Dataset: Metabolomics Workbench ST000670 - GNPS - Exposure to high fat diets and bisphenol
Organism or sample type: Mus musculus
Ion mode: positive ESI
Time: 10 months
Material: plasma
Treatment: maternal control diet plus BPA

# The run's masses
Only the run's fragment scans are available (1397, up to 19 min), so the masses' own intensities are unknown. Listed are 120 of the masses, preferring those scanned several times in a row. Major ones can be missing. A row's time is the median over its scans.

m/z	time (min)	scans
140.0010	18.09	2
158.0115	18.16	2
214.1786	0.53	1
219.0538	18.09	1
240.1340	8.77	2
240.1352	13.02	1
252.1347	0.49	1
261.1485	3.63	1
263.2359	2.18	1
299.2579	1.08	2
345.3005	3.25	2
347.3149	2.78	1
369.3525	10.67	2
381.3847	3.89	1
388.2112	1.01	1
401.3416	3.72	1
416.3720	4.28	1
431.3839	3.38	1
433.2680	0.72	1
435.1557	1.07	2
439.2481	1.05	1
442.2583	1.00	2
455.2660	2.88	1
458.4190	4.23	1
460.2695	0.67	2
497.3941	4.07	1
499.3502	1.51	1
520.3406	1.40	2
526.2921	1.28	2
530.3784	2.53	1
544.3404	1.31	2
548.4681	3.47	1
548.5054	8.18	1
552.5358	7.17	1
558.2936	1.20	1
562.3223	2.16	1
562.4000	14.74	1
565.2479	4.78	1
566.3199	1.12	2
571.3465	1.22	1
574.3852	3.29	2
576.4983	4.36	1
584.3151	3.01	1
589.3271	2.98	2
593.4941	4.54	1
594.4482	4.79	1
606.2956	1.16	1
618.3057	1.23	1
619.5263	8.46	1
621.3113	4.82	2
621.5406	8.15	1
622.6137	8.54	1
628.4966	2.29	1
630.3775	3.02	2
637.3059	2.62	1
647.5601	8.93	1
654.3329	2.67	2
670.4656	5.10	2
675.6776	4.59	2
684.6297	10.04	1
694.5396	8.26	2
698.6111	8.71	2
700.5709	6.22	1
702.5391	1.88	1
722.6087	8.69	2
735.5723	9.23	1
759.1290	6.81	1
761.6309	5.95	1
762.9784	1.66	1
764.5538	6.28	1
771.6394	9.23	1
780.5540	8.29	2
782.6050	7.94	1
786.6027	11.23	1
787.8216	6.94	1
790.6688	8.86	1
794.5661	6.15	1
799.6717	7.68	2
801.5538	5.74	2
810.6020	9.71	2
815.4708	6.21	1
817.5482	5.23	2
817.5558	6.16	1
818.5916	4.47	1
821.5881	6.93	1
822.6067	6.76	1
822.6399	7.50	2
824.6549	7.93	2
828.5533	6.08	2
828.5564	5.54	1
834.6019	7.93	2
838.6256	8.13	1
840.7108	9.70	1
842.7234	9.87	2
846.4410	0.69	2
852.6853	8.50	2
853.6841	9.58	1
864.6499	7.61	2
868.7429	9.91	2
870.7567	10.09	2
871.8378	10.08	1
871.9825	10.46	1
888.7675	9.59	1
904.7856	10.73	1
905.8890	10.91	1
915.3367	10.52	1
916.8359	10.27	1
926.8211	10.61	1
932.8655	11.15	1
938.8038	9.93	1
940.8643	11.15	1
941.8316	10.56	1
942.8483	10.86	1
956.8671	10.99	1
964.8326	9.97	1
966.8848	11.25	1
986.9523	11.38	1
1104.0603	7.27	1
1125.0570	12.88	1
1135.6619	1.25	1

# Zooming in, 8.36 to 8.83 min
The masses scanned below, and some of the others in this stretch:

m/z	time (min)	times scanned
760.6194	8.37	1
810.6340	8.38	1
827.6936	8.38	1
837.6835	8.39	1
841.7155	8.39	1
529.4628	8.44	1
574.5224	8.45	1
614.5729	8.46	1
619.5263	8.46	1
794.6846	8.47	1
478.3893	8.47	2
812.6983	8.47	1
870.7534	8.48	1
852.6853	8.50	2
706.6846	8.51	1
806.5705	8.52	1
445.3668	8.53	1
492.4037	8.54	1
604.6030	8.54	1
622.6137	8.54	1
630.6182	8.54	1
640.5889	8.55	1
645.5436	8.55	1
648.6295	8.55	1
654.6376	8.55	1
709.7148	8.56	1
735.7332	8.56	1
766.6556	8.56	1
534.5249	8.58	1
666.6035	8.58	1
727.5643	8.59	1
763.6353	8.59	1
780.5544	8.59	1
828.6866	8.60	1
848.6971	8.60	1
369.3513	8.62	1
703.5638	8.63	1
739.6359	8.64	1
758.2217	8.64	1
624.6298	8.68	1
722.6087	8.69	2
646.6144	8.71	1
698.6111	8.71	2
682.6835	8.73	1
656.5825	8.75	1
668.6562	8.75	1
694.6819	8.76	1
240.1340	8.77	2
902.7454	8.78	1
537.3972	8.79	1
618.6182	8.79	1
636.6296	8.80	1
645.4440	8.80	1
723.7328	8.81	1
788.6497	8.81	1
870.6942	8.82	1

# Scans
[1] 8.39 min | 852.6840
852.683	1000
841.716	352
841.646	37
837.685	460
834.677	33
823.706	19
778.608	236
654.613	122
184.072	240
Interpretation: ether phosphatidylcholine; PC O-42:4; C50H94NO7P; [M+H]+.
Fragment ions:
  m/z 852.683 C50H95NO7P+ (precursor)
  m/z 834.677 C50H93NO6P+ (loss of H2O)
  m/z 778.608 C46H85NO6P+ (loss of C4H10O)
  m/z 184.072 C5H15NO4P+

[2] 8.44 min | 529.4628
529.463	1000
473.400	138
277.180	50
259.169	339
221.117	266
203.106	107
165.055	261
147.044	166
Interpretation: Tentatively CCCCCCCCCCCCCCCCCCOC(=O)C=Cc1cc(C(C)(C)C)c(O)c(C(C)(C)C)c1 or a related isomer (C35H60O3, [M+H]+). Estimated probability 0.69. Class: Fatty Acyls.
Fragment ions:
  m/z 529.463 C35H61O3+ (precursor)
  m/z 473.400 C31H53O3+ (loss of C4H8)
  m/z 277.180 C17H25O3+
  m/z 259.169 C17H23O2+
  m/z 221.117 C13H17O3+
  m/z 203.106 C13H15O2+
  m/z 165.055 C9H9O3+
  m/z 147.044 C9H7O2+

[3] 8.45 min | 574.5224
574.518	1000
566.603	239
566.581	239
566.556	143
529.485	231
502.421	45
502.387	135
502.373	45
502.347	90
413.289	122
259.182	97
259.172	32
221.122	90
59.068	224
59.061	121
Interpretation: Ion formula C37H68NO3+; adduct and structure open. A better scan would help confirm this.

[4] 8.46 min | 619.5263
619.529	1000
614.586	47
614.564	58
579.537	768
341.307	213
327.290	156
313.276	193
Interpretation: Ion formula probably C37H72NaO5+.
Fragment ions:
  m/z 619.529 C37H72NaO5+ (precursor)
  m/z 579.537 C37H71O4+ (loss of HNaO)
  m/z 341.307 C21H41O3+
  m/z 327.290 C20H39O3+
  m/z 313.276 C19H37O3+

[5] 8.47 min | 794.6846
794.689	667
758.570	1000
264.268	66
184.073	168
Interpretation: Ion formula probably C48H92NO7+. A better scan would help confirm this. Some main peaks are unassigned, so the spectrum may be mixed.

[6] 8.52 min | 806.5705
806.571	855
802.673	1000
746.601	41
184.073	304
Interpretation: Ion formula probably C46H81NO8P+.

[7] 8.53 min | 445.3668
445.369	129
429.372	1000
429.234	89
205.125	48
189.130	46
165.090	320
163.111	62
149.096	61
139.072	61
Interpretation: Ion formula probably C29H49O3+. This spectrum alone may not be enough to confirm it.

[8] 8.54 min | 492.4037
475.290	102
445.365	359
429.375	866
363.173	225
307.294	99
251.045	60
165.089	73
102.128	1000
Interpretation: Ion formula C30H54NO4+; adduct and structure open. A better scan would help confirm this. Estimated probability 0.93.
Fragment ions:
  m/z 445.365 C29H49O3+ (loss of CH5NO)
  m/z 429.375 C29H49O2+ (loss of CH5NO2)

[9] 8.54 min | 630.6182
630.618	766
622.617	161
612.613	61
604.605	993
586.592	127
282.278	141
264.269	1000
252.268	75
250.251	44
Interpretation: Ion formula probably C42H80NO2+. Estimated probability 0.77. Class: Sphingolipids. A better scan would help confirm this.
Fragment ions:
  m/z 630.618 C42H80NO2+ (precursor)
  m/z 604.605 C40H78NO2+ (loss of C2H2)
  m/z 586.592 C40H76NO+ (loss of C2H4O)
  m/z 282.278 C18H36NO+
  m/z 264.269 C18H34N+
  m/z 252.268 C17H34N+
  m/z 250.251 C17H32N+

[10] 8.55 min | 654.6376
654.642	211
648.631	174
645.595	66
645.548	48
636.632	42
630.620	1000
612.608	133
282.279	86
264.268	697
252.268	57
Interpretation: Ion formula probably C41H84NO4+. Some main peaks are unassigned, so the spectrum may be mixed.

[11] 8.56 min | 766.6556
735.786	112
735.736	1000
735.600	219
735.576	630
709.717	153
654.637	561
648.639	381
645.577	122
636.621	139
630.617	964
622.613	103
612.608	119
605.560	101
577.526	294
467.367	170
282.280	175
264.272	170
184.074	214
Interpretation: Ion formula probably C46H88NO7+.

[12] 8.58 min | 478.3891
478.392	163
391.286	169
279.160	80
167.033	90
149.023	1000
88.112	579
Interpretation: Ion formula probably C29H52NO4+. Estimated probability 0.83.
Fragment ions:
  m/z 478.392 C29H52NO4+ (precursor)
  m/z 391.286 C24H39O4+ (loss of C5H13N)
  m/z 279.160 C16H23O4+
  m/z 167.033 C8H7O4+
  m/z 149.023 C8H5O3+
  m/z 88.112 C5H14N+

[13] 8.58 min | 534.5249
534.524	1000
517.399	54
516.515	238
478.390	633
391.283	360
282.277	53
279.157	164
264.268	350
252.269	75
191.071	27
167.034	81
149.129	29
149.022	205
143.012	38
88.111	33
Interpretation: Ion formula probably C35H68NO2+. A better scan would help confirm this.

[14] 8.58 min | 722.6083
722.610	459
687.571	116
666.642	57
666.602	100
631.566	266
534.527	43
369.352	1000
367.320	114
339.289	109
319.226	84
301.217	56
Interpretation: Likely the lipid CE 20:4;O2 (C47H76O4, [M+NH4]+). Estimated probability 0.88.
Fragment ions:
  m/z 722.610 C47H80NO4+ (precursor)
  m/z 687.571 C47H75O3+ (loss of H2O + NH3)
  m/z 631.566 C41H75O4+ (loss of C6H5N)
  m/z 534.527 C35H68NO2+
  m/z 369.352 C27H45+
  m/z 367.320 C23H43O3+
  m/z 339.289 C21H39O3+
  m/z 319.226 C20H31O3+
  m/z 301.217 C20H29O2+

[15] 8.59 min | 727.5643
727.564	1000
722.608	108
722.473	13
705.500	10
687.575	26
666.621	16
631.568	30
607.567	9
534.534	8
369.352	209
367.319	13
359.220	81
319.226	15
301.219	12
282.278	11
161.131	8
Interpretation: Ion formula probably C47H76NaO4+. Estimated probability 0.64.
Fragment ions:
  m/z 727.564 C47H76NaO4+ (precursor)
  m/z 687.575 C47H75O3+ (loss of HNaO)

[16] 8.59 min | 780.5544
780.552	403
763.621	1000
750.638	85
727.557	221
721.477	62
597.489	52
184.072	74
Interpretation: Ion formula probably C44H79NO8P+. Some main peaks are unassigned, so the spectrum may be mixed.

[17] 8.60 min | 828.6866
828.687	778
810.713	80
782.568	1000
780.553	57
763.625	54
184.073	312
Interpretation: Ion formula probably C48H95NO7P+.

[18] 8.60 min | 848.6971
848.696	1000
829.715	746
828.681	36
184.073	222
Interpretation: Ion formula C49H95NNaO8+; adduct and structure open. Another ion of the same compound would help confirm this.

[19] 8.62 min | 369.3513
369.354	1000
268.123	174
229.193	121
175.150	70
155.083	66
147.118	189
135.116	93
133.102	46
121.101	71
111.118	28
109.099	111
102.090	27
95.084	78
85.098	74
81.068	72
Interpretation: Ion formula C27H45+; adduct and structure open. May be an in-source fragment.

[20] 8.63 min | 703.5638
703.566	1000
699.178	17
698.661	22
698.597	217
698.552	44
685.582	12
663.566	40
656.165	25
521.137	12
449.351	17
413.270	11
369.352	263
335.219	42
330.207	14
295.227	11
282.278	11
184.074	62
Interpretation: Likely formula C45H76O4 ([M+Na]+, ion C45H76NaO4+). Estimated probability 0.77. Class: Steroids and steroid derivatives.
Fragment ions:
  m/z 703.566 C45H76NaO4+ (precursor)
  m/z 413.270 C26H37O4+
  m/z 335.219 C18H32NaO4+
  m/z 295.227 C18H31O3+

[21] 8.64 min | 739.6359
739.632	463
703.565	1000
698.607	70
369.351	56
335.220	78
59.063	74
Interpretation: Ion formula probably C47H83N2O4+. Another ion of the same compound would help confirm this. Some main peaks are unassigned, so the spectrum may be mixed.

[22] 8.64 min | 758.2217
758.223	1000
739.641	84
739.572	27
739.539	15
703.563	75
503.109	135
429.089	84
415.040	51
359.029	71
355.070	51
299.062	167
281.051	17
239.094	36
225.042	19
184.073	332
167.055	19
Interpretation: Likely siloxane background ion. Estimated probability 0.95.

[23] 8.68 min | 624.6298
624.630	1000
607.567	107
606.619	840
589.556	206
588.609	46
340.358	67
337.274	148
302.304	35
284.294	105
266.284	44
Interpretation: Level 3: C40H81NO3 | [M+H]+ | Cer 40:0;O2 or isomer. Belongs to ceramide.
Fragment ions:
  m/z 624.630 C40H82NO3+ (precursor)
  m/z 606.619 C40H80NO2+ (loss of H2O)
  m/z 588.609 C40H78NO+ (loss of 2 H2O)
  m/z 340.358 C22H46NO+
  m/z 302.304 C18H40NO2+
  m/z 284.294 C18H38NO+
  m/z 266.284 C18H36N+

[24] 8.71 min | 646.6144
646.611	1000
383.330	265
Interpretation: Comes out with scan 23, and together they fit one molecule, C40H81NO3, as [M+H]+ there and [M+Na]+ here. That would make the ion C40H81NNaO3+.

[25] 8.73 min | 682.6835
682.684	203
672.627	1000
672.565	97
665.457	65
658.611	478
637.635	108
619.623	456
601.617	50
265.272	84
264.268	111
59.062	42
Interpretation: Likely inorganic or metal-containing ion. Estimated probability 0.80.

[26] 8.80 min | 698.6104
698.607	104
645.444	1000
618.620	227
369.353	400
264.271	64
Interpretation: Elutes with scan 20, and the two masses fit one molecule, C45H76O4, as [M+Na]+ there and [M+NH4]+ here. That would make the ion C45H80NO4+.

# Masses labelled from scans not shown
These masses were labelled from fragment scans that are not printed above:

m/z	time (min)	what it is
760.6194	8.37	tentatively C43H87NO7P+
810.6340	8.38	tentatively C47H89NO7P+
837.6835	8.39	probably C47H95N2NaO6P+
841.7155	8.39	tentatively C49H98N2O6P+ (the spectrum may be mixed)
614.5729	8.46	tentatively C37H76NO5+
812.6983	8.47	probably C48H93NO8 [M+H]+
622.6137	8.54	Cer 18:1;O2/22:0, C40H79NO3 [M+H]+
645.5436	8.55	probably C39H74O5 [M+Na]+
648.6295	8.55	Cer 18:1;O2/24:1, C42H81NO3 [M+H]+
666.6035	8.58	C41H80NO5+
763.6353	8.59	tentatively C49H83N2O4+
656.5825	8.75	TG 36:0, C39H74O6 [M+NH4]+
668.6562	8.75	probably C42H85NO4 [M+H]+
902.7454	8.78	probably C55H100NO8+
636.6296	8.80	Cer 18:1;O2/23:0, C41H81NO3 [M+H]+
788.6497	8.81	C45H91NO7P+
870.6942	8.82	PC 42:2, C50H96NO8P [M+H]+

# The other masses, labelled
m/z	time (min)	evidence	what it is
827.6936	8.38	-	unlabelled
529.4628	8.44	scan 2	tentatively CCCCCCCCCCCCCCCCCCOC(=O)C=Cc1cc(C(C)(C)C)c(O)c(C(C)(C)C)c1 or an isomer, C35H60O3 [M+H]+, usually a lab contaminant
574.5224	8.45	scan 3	probably C37H68NO3+
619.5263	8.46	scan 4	tentatively C37H72NaO5+
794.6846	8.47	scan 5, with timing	probably [M+H-H2O]+ of the molecule that gives 812.6983 (C48H93NO8)
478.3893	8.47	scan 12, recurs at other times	tentatively C29H52NO4+ (perhaps background, or a peak's tail)
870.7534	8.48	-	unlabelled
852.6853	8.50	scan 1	PC O-42:4, C50H94NO7P [M+H]+
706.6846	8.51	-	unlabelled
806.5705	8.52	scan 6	tentatively C46H81NO8P+
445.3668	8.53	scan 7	tentatively C29H49O3+
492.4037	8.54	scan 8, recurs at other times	probably C30H54NO4+ (perhaps background, or a peak's tail)
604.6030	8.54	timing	probably [M+H-H2O]+ of the molecule that gives 622.6137 (Cer 18:1;O2/22:0)
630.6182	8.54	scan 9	tentatively C42H80NO2+
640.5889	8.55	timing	probably [M+NH4]+ of the molecule that gives 645.5436 (C39H74O5)
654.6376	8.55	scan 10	tentatively C41H84NO4+ (the spectrum may be mixed)
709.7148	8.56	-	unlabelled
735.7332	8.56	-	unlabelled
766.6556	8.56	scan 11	tentatively C46H88NO7+
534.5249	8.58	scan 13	tentatively C35H68NO2+
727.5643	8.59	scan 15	tentatively C47H76NaO4+
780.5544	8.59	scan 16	tentatively C44H79NO8P+ (the spectrum may be mixed)
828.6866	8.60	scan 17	tentatively C48H95NO7P+
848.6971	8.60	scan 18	probably C49H95NNaO8+
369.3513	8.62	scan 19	probably C27H45+
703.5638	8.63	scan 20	probably C45H76O4 [M+Na]+
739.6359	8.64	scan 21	tentatively C47H83N2O4+ (the spectrum may be mixed)
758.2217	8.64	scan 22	probably a siloxane background ion
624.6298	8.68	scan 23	tentatively Cer 40:0;O2 or an isomer, C40H81NO3 [M+H]+
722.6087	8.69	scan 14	likely CE 20:4;O2, C47H76O4 [M+NH4]+
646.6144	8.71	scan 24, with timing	probably [M+Na]+ of the molecule that gives 624.6298 (tentatively Cer 40:0;O2 or an isomer)
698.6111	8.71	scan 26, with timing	probably [M+NH4]+ of the molecule that gives 703.5638 (C45H76O4)
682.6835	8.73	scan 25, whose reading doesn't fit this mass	unlabelled
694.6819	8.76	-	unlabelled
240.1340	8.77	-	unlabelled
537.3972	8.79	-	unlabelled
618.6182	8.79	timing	probably [M+H-H2O]+ of the molecule that gives 636.6296 (Cer 18:1;O2/23:0)
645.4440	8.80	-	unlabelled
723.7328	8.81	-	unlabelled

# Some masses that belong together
- At 8.47 min, 2 masses probably come from one molecule, C48H93NO8: 812.6983 [M+H]+ and 794.6846 [M+H-H2O]+.
- At 8.54 min, 2 masses probably come from one molecule, Cer 18:1;O2/22:0 (C40H79NO3): 622.6137 [M+H]+ and 604.6030 [M+H-H2O]+.
- At 8.55 min, 2 masses probably come from one molecule, C39H74O5: 645.5436 [M+Na]+ and 640.5889 [M+NH4]+.
- At 8.63 min, 2 masses probably come from one molecule, C45H76O4: 703.5638 [M+Na]+ and 698.6111 [M+NH4]+.
- At 8.68 min, 2 masses probably come from one molecule, tentatively Cer 40:0;O2 or an isomer (C40H81NO3): 624.6298 [M+H]+ and 646.6144 [M+Na]+.
- At 8.80 min, 2 masses probably come from one molecule, Cer 18:1;O2/23:0 (C41H81NO3): 636.6296 [M+H]+ and 618.6182 [M+H-H2O]+.